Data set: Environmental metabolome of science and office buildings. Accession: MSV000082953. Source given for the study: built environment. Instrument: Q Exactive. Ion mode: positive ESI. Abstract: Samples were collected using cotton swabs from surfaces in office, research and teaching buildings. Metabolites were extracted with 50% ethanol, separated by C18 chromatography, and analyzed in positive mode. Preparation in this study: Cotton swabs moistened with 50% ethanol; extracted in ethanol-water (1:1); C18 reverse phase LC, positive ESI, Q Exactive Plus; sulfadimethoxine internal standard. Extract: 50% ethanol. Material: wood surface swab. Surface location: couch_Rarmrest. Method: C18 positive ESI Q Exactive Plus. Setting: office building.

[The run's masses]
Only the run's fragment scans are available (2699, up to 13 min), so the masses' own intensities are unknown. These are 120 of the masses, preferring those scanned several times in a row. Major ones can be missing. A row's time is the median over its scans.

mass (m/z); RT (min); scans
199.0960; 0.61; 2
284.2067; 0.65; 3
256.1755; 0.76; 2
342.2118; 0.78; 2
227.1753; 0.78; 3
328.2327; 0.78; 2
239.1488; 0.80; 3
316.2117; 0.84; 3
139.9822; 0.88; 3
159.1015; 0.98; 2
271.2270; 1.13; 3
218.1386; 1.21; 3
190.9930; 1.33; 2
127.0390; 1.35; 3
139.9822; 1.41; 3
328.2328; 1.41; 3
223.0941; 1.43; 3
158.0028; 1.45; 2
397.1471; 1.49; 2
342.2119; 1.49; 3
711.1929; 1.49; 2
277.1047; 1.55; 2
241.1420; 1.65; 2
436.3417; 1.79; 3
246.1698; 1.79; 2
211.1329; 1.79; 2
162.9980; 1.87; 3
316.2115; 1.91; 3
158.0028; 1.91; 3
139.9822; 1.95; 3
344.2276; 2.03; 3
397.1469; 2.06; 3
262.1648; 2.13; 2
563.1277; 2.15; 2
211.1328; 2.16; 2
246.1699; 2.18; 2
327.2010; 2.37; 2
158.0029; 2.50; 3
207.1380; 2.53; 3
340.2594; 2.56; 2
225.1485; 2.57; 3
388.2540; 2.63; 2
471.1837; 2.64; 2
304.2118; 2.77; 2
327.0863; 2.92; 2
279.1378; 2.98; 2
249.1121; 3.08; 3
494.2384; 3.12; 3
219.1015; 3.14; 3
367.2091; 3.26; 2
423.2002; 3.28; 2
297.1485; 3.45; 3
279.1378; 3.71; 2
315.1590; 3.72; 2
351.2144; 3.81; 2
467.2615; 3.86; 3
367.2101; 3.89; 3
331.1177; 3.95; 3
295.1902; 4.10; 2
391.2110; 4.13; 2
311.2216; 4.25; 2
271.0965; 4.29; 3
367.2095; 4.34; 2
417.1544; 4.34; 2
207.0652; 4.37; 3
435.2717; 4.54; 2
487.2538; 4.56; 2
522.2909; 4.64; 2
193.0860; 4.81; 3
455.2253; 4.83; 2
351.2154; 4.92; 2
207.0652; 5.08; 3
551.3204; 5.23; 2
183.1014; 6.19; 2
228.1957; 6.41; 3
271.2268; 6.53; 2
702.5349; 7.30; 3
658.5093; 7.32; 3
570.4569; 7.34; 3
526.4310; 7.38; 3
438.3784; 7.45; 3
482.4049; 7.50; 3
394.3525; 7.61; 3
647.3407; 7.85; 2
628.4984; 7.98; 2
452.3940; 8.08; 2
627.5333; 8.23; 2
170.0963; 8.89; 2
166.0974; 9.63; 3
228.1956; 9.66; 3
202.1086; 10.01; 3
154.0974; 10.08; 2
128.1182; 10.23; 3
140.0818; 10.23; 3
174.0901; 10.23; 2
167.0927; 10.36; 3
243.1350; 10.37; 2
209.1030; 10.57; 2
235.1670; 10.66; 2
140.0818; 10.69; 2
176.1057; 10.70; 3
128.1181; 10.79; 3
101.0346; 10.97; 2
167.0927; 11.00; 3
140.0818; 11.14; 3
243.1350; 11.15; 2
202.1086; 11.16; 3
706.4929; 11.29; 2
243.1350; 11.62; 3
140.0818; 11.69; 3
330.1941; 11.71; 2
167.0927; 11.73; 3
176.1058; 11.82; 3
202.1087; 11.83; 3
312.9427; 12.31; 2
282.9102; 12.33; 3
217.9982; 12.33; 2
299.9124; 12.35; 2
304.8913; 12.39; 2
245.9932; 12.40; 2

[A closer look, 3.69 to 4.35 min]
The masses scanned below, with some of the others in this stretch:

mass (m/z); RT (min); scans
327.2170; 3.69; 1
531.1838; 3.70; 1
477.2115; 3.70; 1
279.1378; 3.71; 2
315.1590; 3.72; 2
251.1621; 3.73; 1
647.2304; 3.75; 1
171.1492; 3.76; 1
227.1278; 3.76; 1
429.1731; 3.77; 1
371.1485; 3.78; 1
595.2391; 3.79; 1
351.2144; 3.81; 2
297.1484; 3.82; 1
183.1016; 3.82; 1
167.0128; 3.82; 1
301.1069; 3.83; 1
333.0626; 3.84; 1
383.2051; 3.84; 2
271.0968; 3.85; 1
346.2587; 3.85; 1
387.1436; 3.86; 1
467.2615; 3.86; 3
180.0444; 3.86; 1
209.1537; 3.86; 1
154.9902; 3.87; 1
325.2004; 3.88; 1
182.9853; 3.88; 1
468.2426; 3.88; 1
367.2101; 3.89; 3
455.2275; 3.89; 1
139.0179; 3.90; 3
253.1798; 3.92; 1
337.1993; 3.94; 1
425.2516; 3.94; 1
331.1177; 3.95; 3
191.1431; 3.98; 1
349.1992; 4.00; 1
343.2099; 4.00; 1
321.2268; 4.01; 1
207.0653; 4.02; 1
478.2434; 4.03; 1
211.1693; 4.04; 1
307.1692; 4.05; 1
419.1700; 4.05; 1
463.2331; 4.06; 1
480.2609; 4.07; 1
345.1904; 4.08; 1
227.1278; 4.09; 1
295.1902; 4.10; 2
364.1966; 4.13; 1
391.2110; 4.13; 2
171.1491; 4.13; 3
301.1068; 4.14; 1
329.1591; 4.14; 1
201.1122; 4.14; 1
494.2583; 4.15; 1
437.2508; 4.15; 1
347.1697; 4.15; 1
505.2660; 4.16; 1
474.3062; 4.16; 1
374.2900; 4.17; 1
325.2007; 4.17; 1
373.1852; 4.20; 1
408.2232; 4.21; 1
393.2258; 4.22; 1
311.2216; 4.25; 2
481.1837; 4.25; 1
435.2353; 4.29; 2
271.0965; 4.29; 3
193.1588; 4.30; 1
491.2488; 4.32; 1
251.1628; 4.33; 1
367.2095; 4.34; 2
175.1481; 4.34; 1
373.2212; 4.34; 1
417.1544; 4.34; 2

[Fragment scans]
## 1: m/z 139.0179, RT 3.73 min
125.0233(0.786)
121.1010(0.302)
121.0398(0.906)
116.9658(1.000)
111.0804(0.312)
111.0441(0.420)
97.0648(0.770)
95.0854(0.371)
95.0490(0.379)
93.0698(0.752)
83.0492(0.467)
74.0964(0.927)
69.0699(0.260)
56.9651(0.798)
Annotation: No confident match or formula.

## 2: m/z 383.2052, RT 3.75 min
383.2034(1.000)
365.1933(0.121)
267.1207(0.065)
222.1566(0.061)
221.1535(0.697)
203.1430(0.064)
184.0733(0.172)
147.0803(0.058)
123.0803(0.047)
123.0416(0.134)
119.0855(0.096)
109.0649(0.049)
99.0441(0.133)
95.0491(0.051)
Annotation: Precursor loses C6H10O5 to 221.1535. Tentative formulas, best first: C20H31O7+ 0.57; C18H32NaO7+ 0.09. If C20H31O7+: assigned ions: 221.1535 C14H21O2+, 203.1430 C14H19O+, 147.0803 C10H11O+, 123.0803 C8H11O+, 119.0855 C9H11+, 109.0649 C7H9O+, 99.0441 C5H7O2+, 95.0491 C6H7O+.

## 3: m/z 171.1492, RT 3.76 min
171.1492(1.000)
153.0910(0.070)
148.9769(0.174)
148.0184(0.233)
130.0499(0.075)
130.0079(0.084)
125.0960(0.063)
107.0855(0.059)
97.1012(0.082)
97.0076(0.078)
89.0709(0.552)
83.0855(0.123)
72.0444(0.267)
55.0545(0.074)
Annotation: Tentatively 3-Cyclohexyl-1,1-dimethylurea, CN(C)C(=O)NC1CCCCC1 or a related isomer (C9H18N2O, [M+H]+). (p = 0.56).
Fragment ions:
  55.0545 = C4H7+
  72.0444 = C3H6NO+ (loss of C6H13N)
  83.0855 = C6H11+ (loss of C3H8N2O)
  89.0709 = C3H9N2O+ (loss of C6H10)
  97.1012 = C7H13+ (loss of C2H6N2O)
  107.0855 = C8H11+
  125.0960 = C8H13O+ (loss of CH6N2)
  171.1492 = precursor
Possible structures for C9H18N2O [M+H]+ (probability):
  3-Cyclohexyl-1,1-dimethylurea, CN(C)C(=O)NC1CCCCC1 48%
  something else 52%

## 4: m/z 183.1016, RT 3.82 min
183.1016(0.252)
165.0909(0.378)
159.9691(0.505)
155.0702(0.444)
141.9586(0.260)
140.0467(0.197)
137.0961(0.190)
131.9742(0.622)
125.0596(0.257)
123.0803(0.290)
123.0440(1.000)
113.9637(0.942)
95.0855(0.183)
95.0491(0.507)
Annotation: Ion C10H15O3+, likely [M+H]+ of C10H14O3; structure open. (p = 0.81).
Fragment ions:
  95.0491 = C6H7O+ (loss of C4H8O2)
  95.0855 = C7H11+ (loss of C3H4O3)
  123.0440 = C7H7O2+ (loss of C3H8O)
  123.0803 = C8H11O+ (loss of C2H4O2)
  125.0596 = C7H9O2+ (loss of C3H6O)
  137.0961 = C9H13O+ (loss of CH2O2)
  140.0467 = C7H8O3+•
  155.0702 = C8H11O3+ (loss of C2H4)
  165.0909 = C10H13O2+ (loss of H2O)
  183.1016 = precursor

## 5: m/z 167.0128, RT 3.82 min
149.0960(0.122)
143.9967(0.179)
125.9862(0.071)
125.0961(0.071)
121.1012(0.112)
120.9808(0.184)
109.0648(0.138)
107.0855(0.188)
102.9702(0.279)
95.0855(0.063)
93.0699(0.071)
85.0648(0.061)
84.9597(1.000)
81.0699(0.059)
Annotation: Reads as calcium adduct ion (CaC5H7N2O2+). (p = 0.52)

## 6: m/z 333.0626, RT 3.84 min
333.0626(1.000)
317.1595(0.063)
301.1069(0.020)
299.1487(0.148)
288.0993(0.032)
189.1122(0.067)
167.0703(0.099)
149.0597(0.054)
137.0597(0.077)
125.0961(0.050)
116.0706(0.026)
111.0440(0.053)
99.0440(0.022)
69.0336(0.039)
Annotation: The ion is C12H14N4NaO4S+. (p = 0.98). Class: Benzene and substituted derivatives. Another ion of the same compound would help confirm this.
Fragment ions:
  69.0336 = C4H5O+
  99.0440 = C5H7O2+
  111.0440 = C6H7O2+
  116.0706 = C5H10NO2+
  125.0961 = C8H13O+
  137.0597 = C8H9O2+
  149.0597 = C9H9O2+
  167.0703 = C9H11O3+
  333.0626 = precursor

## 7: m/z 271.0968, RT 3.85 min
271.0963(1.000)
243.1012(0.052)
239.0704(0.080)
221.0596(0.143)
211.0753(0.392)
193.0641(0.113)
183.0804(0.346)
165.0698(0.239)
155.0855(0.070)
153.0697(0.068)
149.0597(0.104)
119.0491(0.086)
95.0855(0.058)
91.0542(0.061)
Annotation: Tentatively COc1cc(C=Cc2ccc(O)c(C=O)c2)ccc1O or a related isomer (C16H14O4, [M+H]+). (p = 0.51). Class: Stilbenes.
Fragment ions:
  91.0542 = C7H7+
  119.0491 = C8H7O+
  149.0597 = C9H9O2+
  153.0697 = C12H9+
  155.0855 = C12H11+
  165.0698 = C13H9+
  183.0804 = C13H11O+ (loss of C3H4O3)
  193.0641 = C14H9O+ (loss of C2H6O3)
  211.0753 = C14H11O2+ (loss of C2H4O2)
  221.0596 = C15H9O2+
  239.0704 = C15H11O3+ (loss of CH4O)
  243.1012 = C15H15O3+ (loss of CO)
  271.0963 = precursor
Possible structures for C16H14O4 [M+H]+ (probability):
  COc1cc(C=Cc2ccc(O)c(C=O)c2)ccc1O 12%
  COc1cc(C=Cc2ccc(O)cc2)cc(C=O)c1O (in silico) 5%
  something else 83%

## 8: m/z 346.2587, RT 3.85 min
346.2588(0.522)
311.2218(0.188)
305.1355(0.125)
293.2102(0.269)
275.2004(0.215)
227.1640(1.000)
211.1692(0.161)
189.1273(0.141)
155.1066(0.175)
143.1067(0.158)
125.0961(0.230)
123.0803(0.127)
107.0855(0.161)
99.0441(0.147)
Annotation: Ion C18H36NO5+, likely [M+NH4]+ of C18H32O5; structure open. (p = 0.86).
Fragment ions:
  99.0441 = C5H7O2+
  107.0855 = C8H11+
  123.0803 = C8H11O+
  125.0961 = C8H13O+
  143.1067 = C8H15O2+
  155.1066 = C9H15O2+
  189.1273 = C13H17O+
  211.1692 = C13H23O2+
  227.1640 = C13H23O3+
  275.2004 = C18H27O2+
  293.2102 = C18H29O3+ (loss of 2 H2O + NH3)
  311.2218 = C18H31O4+ (loss of H2O + NH3)
  346.2588 = precursor

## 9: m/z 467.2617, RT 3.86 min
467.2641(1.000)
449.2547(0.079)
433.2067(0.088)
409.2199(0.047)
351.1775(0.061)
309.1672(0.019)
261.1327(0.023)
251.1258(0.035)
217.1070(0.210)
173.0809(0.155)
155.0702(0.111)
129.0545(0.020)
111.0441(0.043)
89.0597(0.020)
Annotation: Best ion formula, uncertain: C23H40NaO8+. (p = 0.59).
Fragment ions:
  89.0597 = C4H9O2+
  111.0441 = C6H7O2+
  129.0545 = C6H9O3+
  155.0702 = C8H11O3+
  173.0809 = C8H13O4+
  217.1070 = C10H17O5+
  251.1258 = C12H20NaO4+
  261.1327 = C12H21O6+
  309.1672 = C15H26NaO5+
  351.1775 = C17H28NaO6+
  409.2199 = C20H34NaO7+ (loss of C3H6O)
  467.2641 = precursor

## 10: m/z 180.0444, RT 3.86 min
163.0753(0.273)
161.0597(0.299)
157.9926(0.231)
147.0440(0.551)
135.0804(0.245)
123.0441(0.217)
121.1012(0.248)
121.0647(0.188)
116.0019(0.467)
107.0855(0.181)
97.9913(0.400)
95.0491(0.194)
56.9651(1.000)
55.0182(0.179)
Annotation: Low-mass fragments fit 55.0182 C3H3O+.

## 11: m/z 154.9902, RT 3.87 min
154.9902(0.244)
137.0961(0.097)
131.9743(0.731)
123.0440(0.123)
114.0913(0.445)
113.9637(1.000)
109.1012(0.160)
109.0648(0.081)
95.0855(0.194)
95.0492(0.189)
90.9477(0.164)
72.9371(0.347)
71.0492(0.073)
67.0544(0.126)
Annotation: Reads as iron adduct ion (FeC4H7N2O+). (p = 0.93)

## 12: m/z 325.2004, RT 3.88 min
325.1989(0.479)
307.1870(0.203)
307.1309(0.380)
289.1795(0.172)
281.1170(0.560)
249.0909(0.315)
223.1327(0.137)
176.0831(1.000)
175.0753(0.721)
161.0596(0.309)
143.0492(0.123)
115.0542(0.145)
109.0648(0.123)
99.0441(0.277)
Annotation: The ion is C18H29O5+. A better scan would help confirm this. (p = 0.90).
Fragment ions:
  99.0441 = C5H7O2+
  109.0648 = C7H9O+
  115.0542 = C9H7+
  143.0492 = C10H7O+
  161.0596 = C10H9O2+
  175.0753 = C11H11O2+
  176.0831 = C11H12O2+•
  223.1327 = C13H19O3+
  289.1795 = C18H25O3+ (loss of 2 H2O)
  325.1989 = precursor

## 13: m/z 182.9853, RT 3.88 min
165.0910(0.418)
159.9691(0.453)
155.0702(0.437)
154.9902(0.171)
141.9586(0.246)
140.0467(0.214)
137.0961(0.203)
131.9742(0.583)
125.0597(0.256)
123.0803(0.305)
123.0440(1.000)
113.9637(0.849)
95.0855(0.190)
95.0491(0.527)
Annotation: Reads as iron adduct ion (FeC5H7N2O2+). A better scan would help confirm this. (p = 0.86)

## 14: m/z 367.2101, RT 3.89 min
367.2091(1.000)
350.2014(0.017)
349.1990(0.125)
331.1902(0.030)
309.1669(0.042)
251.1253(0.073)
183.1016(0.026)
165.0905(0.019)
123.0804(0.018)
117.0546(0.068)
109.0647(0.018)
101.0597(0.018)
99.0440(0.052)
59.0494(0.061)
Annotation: Best ion formula, uncertain: C18H32NaO6+. (p = 0.77).
Fragment ions:
  59.0494 = C3H7O+
  99.0440 = C5H7O2+
  101.0597 = C5H9O2+
  109.0647 = C7H9O+
  117.0546 = C5H9O3+
  123.0804 = C8H11O+
  165.0905 = C10H13O2+
  183.1016 = C10H15O3+
  251.1253 = C12H20NaO4+
  309.1669 = C15H26NaO5+ (loss of C3H6O)
  349.1990 = C18H30NaO5+ (loss of H2O)
  367.2091 = precursor

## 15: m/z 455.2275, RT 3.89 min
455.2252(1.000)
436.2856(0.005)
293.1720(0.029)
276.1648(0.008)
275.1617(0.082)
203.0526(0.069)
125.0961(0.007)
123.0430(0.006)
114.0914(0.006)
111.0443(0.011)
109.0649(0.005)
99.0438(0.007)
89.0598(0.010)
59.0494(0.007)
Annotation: Low-mass fragments fit 125.0961 C8H13O+, 114.0914 C6H12NO+, 111.0443 C6H7O2+, 109.0649 C7H9O+, 99.0438 C5H7O2+, 89.0598 C4H9O2+, 59.0494 C3H7O+.

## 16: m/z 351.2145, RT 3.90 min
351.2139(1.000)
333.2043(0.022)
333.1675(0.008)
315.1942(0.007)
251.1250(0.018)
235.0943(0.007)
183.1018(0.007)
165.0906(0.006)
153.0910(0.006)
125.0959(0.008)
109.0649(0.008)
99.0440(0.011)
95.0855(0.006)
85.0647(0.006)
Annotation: Comes out with scan 8, and together they fit one molecule, C18H32O5, as [M+NH4]+ there and [M+Na]+ here. So this ion is probably C18H32NaO5+.
Fragment ions:
  85.0647 = C5H9O+
  95.0855 = C7H11+
  99.0440 = C5H7O2+
  109.0649 = C7H9O+
  125.0959 = C8H13O+
  153.0910 = C9H13O2+
  165.0906 = C10H13O2+
  183.1018 = C10H15O3+
  235.0943 = C11H16NaO4+
  251.1250 = C12H20NaO4+
  333.2043 = C18H30NaO4+ (loss of H2O)
  351.2139 = precursor

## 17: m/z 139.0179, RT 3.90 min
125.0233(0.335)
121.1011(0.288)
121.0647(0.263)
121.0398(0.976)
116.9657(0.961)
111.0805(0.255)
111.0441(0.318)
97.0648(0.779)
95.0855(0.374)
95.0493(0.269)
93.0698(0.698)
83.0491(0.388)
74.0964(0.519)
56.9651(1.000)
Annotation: Not annotated.

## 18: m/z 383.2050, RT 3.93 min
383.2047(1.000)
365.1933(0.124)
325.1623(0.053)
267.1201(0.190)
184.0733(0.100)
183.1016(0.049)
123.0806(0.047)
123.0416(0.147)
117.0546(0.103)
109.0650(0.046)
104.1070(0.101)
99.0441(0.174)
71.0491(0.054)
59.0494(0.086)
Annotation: Precursor loses H2O to 365.1933. Low-mass fragments fit 123.0806 C8H11O+, 117.0546 C5H9O3+, 109.0650 C7H9O+, 104.1070 C5H14NO+, 99.0441 C5H7O2+, 71.0491 C4H7O+, 59.0494 C3H7O+.

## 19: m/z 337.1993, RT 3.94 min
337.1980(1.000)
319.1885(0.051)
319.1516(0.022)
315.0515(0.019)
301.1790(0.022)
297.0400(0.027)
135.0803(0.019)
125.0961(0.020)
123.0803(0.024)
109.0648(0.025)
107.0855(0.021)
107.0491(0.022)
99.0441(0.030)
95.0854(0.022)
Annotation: Precursor loses H2O to 319.1885, 2 H2O to 301.1790. Low-mass fragments fit 135.0803 C9H11O+, 125.0961 C8H13O+, 123.0803 C8H11O+, 109.0648 C7H9O+, 107.0855 C8H11+, 107.0491 C7H7O+, 99.0441 C5H7O2+, 95.0854 C7H11+.

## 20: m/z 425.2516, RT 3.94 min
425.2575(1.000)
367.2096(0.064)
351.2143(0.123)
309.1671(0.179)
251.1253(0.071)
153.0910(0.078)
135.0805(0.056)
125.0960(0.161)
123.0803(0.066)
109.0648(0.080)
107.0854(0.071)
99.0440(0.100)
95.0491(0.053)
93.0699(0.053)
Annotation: Low-mass fragments fit 153.0910 C9H13O2+, 135.0805 C9H11O+, 125.0960 C8H13O+, 123.0803 C8H11O+, 109.0648 C7H9O+, 107.0854 C8H11+, 99.0440 C5H7O2+, 95.0491 C6H7O+, 93.0699 C7H9+. Tentative formulas, best first: C21H38NaO7+ 0.20; C22H42NaO2S2+ 0.08.

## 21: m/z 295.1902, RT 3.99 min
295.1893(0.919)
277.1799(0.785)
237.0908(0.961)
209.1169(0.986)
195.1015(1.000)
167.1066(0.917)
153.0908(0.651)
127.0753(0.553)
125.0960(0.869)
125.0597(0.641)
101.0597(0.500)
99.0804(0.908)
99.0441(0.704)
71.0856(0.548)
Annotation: Ion C17H27O4+, likely [M+H]+ of C17H26O4; structure open. (p = 0.80).
Fragment ions:
  71.0856 = C5H11+
  99.0441 = C5H7O2+
  99.0804 = C6H11O+
  101.0597 = C5H9O2+
  125.0597 = C7H9O2+
  125.0960 = C8H13O+
  127.0753 = C7H11O2+
  153.0908 = C9H13O2+
  167.1066 = C10H15O2+
  195.1015 = C11H15O3+
  209.1169 = C12H17O3+ (loss of C5H10O)
  277.1799 = C17H25O3+ (loss of H2O)
  295.1893 = precursor

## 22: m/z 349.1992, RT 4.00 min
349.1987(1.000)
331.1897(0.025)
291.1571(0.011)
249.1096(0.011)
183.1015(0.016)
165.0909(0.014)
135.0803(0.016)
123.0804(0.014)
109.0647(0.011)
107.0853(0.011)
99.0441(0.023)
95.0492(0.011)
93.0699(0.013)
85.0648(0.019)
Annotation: Best ion formula, uncertain: C18H30NaO5+. A better scan would help confirm this. (p = 0.79).
Fragment ions:
  85.0648 = C5H9O+
  93.0699 = C7H9+
  95.0492 = C6H7O+
  99.0441 = C5H7O2+
  107.0853 = C8H11+
  109.0647 = C7H9O+
  123.0804 = C8H11O+
  135.0803 = C9H11O+
  165.0909 = C10H13O2+
  183.1015 = C10H15O3+
  249.1096 = C12H18NaO4+
  291.1571 = C15H24NaO4+ (loss of C3H6O)
  349.1987 = precursor

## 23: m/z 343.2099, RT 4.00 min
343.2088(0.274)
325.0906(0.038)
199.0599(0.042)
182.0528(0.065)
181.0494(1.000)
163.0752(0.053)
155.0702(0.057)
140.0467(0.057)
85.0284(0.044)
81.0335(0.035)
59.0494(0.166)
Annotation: Best ion formula, uncertain: C16H32NaO6+. Another ion of the same compound would help confirm this.

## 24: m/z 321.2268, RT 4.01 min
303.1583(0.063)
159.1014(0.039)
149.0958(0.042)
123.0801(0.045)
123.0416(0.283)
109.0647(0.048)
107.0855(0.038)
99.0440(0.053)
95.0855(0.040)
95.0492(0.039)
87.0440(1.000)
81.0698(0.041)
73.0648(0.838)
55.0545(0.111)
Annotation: Ion C16H33O6+, likely [M+H]+ of C16H32O6; structure open. (p = 0.84).
Fragment ions:
  55.0545 = C4H7+
  73.0648 = C4H9O+
  81.0698 = C6H9+
  87.0440 = C4H7O2+
  99.0440 = C5H7O2+
  109.0647 = C7H9O+
  123.0801 = C8H11O+
  149.0958 = C10H13O+

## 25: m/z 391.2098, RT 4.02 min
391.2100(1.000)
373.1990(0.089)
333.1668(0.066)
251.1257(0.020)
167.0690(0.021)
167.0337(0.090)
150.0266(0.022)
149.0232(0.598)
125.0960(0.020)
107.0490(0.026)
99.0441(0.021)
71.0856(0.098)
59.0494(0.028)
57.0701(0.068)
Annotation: Best ion formula, uncertain: C20H32NaO6+. (p = 0.67).
Fragment ions:
  57.0701 = C4H9+
  59.0494 = C3H7O+
  71.0856 = C5H11+
  107.0490 = C7H7O+
  149.0232 = C8H5O3+
  167.0337 = C8H7O4+
  333.1668 = C17H26NaO5+ (loss of C3H6O)
  373.1990 = C20H30NaO5+ (loss of H2O)
  391.2100 = precursor

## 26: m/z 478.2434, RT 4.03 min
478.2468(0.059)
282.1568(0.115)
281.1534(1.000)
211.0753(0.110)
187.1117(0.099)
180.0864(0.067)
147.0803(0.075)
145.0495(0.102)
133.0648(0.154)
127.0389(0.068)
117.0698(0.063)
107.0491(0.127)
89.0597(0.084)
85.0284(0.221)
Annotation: Tentatively Aceroside I, OCC1OC(Oc2ccc3cc2Oc2ccc(cc2)CCC(O)CCCC3)C(O)C(O)C1O or a related isomer (C25H32O8, [M+NH4]+). (p = 0.52).
Fragment ions:
  85.0284 = C4H5O2+
  89.0597 = C4H9O2+
  107.0491 = C7H7O+
  117.0698 = C9H9+
  127.0389 = C6H7O3+
  133.0648 = C9H9O+
  145.0495 = C6H9O4+
  147.0803 = C10H11O+
  180.0864 = C6H14NO5+
  187.1117 = C13H15O+
  211.0753 = C14H11O2+
  281.1534 = C19H21O2+
  478.2468 = precursor
Possible structures for C25H32O8 [M+NH4]+ (probability):
  Aceroside I, OCC1OC(Oc2ccc3cc2Oc2ccc(cc2)CCC(O)CCCC3)C(O)C(O)C1O 20%
  Aceroside B1, OCC1OC(Oc2ccc3cc2Oc2ccc(cc2)CCCCC(O)CC3)C(O)C(O)C1O 10%
  OCC1OC(Oc2cc3ccc2Oc2ccc(cc2)CCC(O)CCCC3)C(O)C(O)C1O 3%
  something else 67%

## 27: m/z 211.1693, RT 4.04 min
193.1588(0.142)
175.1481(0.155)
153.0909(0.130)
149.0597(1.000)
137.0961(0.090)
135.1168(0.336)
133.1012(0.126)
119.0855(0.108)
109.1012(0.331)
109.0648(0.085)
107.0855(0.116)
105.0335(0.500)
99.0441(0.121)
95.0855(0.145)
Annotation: Ion C13H23O2+, likely [M+H]+ of C13H22O2; structure open.

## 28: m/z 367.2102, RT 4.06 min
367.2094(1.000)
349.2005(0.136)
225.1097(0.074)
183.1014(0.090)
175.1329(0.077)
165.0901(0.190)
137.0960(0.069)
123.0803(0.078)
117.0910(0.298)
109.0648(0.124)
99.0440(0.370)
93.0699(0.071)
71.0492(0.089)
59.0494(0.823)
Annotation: Best ion formula, uncertain: C18H32NaO6+. A better scan would help confirm this. (p = 0.59).
Fragment ions:
  59.0494 = C3H7O+
  71.0492 = C4H7O+
  93.0699 = C7H9+
  99.0440 = C5H7O2+
  109.0648 = C7H9O+
  117.0910 = C6H13O2+
  123.0803 = C8H11O+
  137.0960 = C9H13O+
  165.0901 = C10H13O2+
  175.1329 = C9H19O3+
  183.1014 = C10H15O3+
  225.1097 = C10H18NaO4+
  367.2094 = precursor

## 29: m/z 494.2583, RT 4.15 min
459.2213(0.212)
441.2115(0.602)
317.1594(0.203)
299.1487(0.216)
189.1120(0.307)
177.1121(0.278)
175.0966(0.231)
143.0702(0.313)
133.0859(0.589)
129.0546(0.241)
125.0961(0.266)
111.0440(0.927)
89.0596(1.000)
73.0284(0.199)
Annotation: Best ion formula, uncertain: C22H40NO11+. (p = 0.56).
Fragment ions:
  73.0284 = C3H5O2+
  89.0596 = C4H9O2+
  111.0440 = C6H7O2+
  125.0961 = C8H13O+
  129.0546 = C6H9O3+
  133.0859 = C6H13O3+
  143.0702 = C7H11O3+
  175.0966 = C8H15O4+
  177.1121 = C8H17O4+
  189.1120 = C9H17O4+
  299.1487 = C15H23O6+
  317.1594 = C15H25O7+
  441.2115 = C22H33O9+ (loss of 2 H2O + NH3)
  459.2213 = C22H35O10+ (loss of H2O + NH3)

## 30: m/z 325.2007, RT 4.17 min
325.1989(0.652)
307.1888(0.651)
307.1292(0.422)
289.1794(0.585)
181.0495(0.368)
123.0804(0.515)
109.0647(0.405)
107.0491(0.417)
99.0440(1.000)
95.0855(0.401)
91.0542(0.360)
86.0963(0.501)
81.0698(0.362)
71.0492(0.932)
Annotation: Precursor loses 2 H2O to 289.1794. Low-mass fragments fit 123.0804 C8H11O+, 109.0647 C7H9O+, 107.0491 C7H7O+, 99.0440 C5H7O2+, 95.0855 C7H11+, 91.0542 C7H7+, 86.0963 C5H12N+, 81.0698 C6H9+, 71.0492 C4H7O+.

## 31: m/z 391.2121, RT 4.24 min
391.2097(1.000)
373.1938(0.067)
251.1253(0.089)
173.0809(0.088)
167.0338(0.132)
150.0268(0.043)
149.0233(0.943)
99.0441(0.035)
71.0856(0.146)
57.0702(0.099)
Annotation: Best ion formula, uncertain: C22H31O6+. A better scan would help confirm this. (p = 0.81).
Fragment ions:
  57.0702 = C4H9+
  71.0856 = C5H11+
  149.0233 = C8H5O3+
  167.0338 = C8H7O4+
  173.0809 = C8H13O4+
  391.2097 = precursor

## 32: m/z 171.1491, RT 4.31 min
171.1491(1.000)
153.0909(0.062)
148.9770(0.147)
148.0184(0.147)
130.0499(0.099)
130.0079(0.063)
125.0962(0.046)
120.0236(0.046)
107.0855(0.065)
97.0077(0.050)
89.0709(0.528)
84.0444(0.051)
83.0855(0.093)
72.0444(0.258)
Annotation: Tentatively 3-Cyclohexyl-1,1-dimethylurea, CN(C)C(=O)NC1CCCCC1 or a related isomer (C9H18N2O, [M+H]+). (p = 0.56).
Fragment ions:
  72.0444 = C3H6NO+ (loss of C6H13N)
  83.0855 = C6H11+ (loss of C3H8N2O)
  84.0444 = C4H6NO+ (loss of C5H13N)
  89.0709 = C3H9N2O+ (loss of C6H10)
  107.0855 = C8H11+
  125.0962 = C8H13O+ (loss of CH6N2)
  171.1491 = precursor
Possible structures for C9H18N2O [M+H]+ (probability):
  3-Cyclohexyl-1,1-dimethylurea, CN(C)C(=O)NC1CCCCC1 47%
  something else 53%

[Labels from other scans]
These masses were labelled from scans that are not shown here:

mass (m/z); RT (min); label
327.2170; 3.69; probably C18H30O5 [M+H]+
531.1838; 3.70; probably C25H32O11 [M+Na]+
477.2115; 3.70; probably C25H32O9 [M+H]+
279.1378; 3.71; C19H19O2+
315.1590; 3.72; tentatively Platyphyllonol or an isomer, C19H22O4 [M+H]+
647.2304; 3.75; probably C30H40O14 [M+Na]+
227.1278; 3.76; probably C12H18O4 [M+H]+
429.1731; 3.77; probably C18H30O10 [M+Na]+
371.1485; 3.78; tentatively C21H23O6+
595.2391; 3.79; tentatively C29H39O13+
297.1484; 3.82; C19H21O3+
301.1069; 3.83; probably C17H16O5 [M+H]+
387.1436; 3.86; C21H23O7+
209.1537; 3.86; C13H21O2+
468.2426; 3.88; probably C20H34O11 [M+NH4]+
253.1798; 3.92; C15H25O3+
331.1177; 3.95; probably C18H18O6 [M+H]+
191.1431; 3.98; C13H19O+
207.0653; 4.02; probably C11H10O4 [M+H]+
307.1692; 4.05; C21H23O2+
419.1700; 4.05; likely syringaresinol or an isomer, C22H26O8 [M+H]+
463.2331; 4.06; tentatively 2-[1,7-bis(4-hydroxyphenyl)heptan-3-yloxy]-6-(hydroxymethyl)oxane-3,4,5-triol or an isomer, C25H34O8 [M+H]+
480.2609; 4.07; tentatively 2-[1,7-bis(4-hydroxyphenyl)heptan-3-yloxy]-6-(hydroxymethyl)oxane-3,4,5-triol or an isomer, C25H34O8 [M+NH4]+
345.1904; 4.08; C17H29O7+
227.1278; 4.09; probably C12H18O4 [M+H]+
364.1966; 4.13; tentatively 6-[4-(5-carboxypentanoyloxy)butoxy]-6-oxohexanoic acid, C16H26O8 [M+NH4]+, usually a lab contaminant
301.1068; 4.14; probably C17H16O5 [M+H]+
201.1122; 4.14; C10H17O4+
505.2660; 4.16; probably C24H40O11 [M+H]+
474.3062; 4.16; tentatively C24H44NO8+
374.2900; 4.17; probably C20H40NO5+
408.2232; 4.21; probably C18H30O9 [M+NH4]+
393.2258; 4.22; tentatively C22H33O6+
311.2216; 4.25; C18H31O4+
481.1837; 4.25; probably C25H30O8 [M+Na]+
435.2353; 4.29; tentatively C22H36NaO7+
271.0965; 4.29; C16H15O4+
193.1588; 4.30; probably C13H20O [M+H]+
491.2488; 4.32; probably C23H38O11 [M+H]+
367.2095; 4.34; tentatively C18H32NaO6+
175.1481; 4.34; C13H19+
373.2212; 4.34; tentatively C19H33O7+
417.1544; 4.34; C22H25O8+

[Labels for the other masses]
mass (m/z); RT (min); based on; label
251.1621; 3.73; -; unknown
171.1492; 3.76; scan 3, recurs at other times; tentatively 3-Cyclohexyl-1,1-dimethylurea or an isomer, C9H18N2O [M+H]+ (perhaps background, or a peak's tail)
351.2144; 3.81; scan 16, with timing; probably [M+Na]+ of the molecule that gives 346.2587 (C18H32O5)
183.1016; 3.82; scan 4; probably C10H14O3 [M+H]+
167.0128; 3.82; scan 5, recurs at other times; probably a calcium adduct ion (perhaps background, or a peak's tail)
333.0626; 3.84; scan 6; probably C12H14N4NaO4S+
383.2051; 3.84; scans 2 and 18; unknown
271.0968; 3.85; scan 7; tentatively COc1cc(C=Cc2ccc(O)c(C=O)c2)ccc1O or an isomer, C16H14O4 [M+H]+
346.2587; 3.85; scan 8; probably C18H32O5 [M+NH4]+
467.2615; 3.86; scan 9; tentatively C23H40NaO8+
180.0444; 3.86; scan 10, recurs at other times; unknown (perhaps background, or a peak's tail)
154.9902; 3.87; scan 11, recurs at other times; probably an iron adduct ion (perhaps background, or a peak's tail)
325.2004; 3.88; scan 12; probably C18H29O5+
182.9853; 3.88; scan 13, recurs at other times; probably an iron adduct ion (perhaps background, or a peak's tail)
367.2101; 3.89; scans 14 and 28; tentatively C18H32NaO6+
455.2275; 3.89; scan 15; unknown
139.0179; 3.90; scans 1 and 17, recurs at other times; unknown (perhaps background, or a peak's tail)
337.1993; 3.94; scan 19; unknown
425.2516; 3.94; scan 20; unknown
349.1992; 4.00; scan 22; tentatively C18H30NaO5+
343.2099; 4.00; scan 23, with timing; probably [M+Na]+ of the molecule that gives 321.2268 (C16H32O6)
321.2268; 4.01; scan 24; probably C16H32O6 [M+H]+
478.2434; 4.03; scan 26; tentatively Aceroside I or an isomer, C25H32O8 [M+NH4]+
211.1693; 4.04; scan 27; probably C13H22O2 [M+H]+
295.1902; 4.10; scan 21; probably C17H26O4 [M+H]+
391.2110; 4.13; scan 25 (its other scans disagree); tentatively C20H32NaO6+
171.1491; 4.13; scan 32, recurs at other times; tentatively 3-Cyclohexyl-1,1-dimethylurea or an isomer, C9H18N2O [M+H]+ (perhaps background, or a peak's tail)
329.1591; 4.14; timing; probably [M+H-H2O]+ of the molecule that gives 364.1966 (C16H26O8), usually a lab contaminant
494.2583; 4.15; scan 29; tentatively C22H40NO11+
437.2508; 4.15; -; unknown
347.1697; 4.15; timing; probably [M+H]+ of the molecule that gives 364.1966 (C16H26O8), usually a lab contaminant
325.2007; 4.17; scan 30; unknown
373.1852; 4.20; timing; probably [M+H-H2O]+ of the molecule that gives 408.2232 (C18H30O9)
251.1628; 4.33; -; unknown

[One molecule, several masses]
- At 3.85 min, 2 masses probably come from one molecule, C18H32O5: 346.2587 [M+NH4]+ and 351.2144 [M+Na]+.
- At 4.01 min, 2 masses probably come from one molecule, C16H32O6: 321.2268 [M+H]+ and 343.2099 [M+Na]+.
- At 4.13 min, 3 masses probably come from one molecule, tentatively 6-[4-(5-carboxypentanoyloxy)butoxy]-6-oxohexanoic acid (C16H26O8), usually a lab contaminant: 364.1966 [M+NH4]+, 347.1697 [M+H]+ and 329.1591 [M+H-H2O]+.
- At 4.21 min, 2 masses probably come from one molecule, C18H30O9: 408.2232 [M+NH4]+ and 373.1852 [M+H-H2O]+.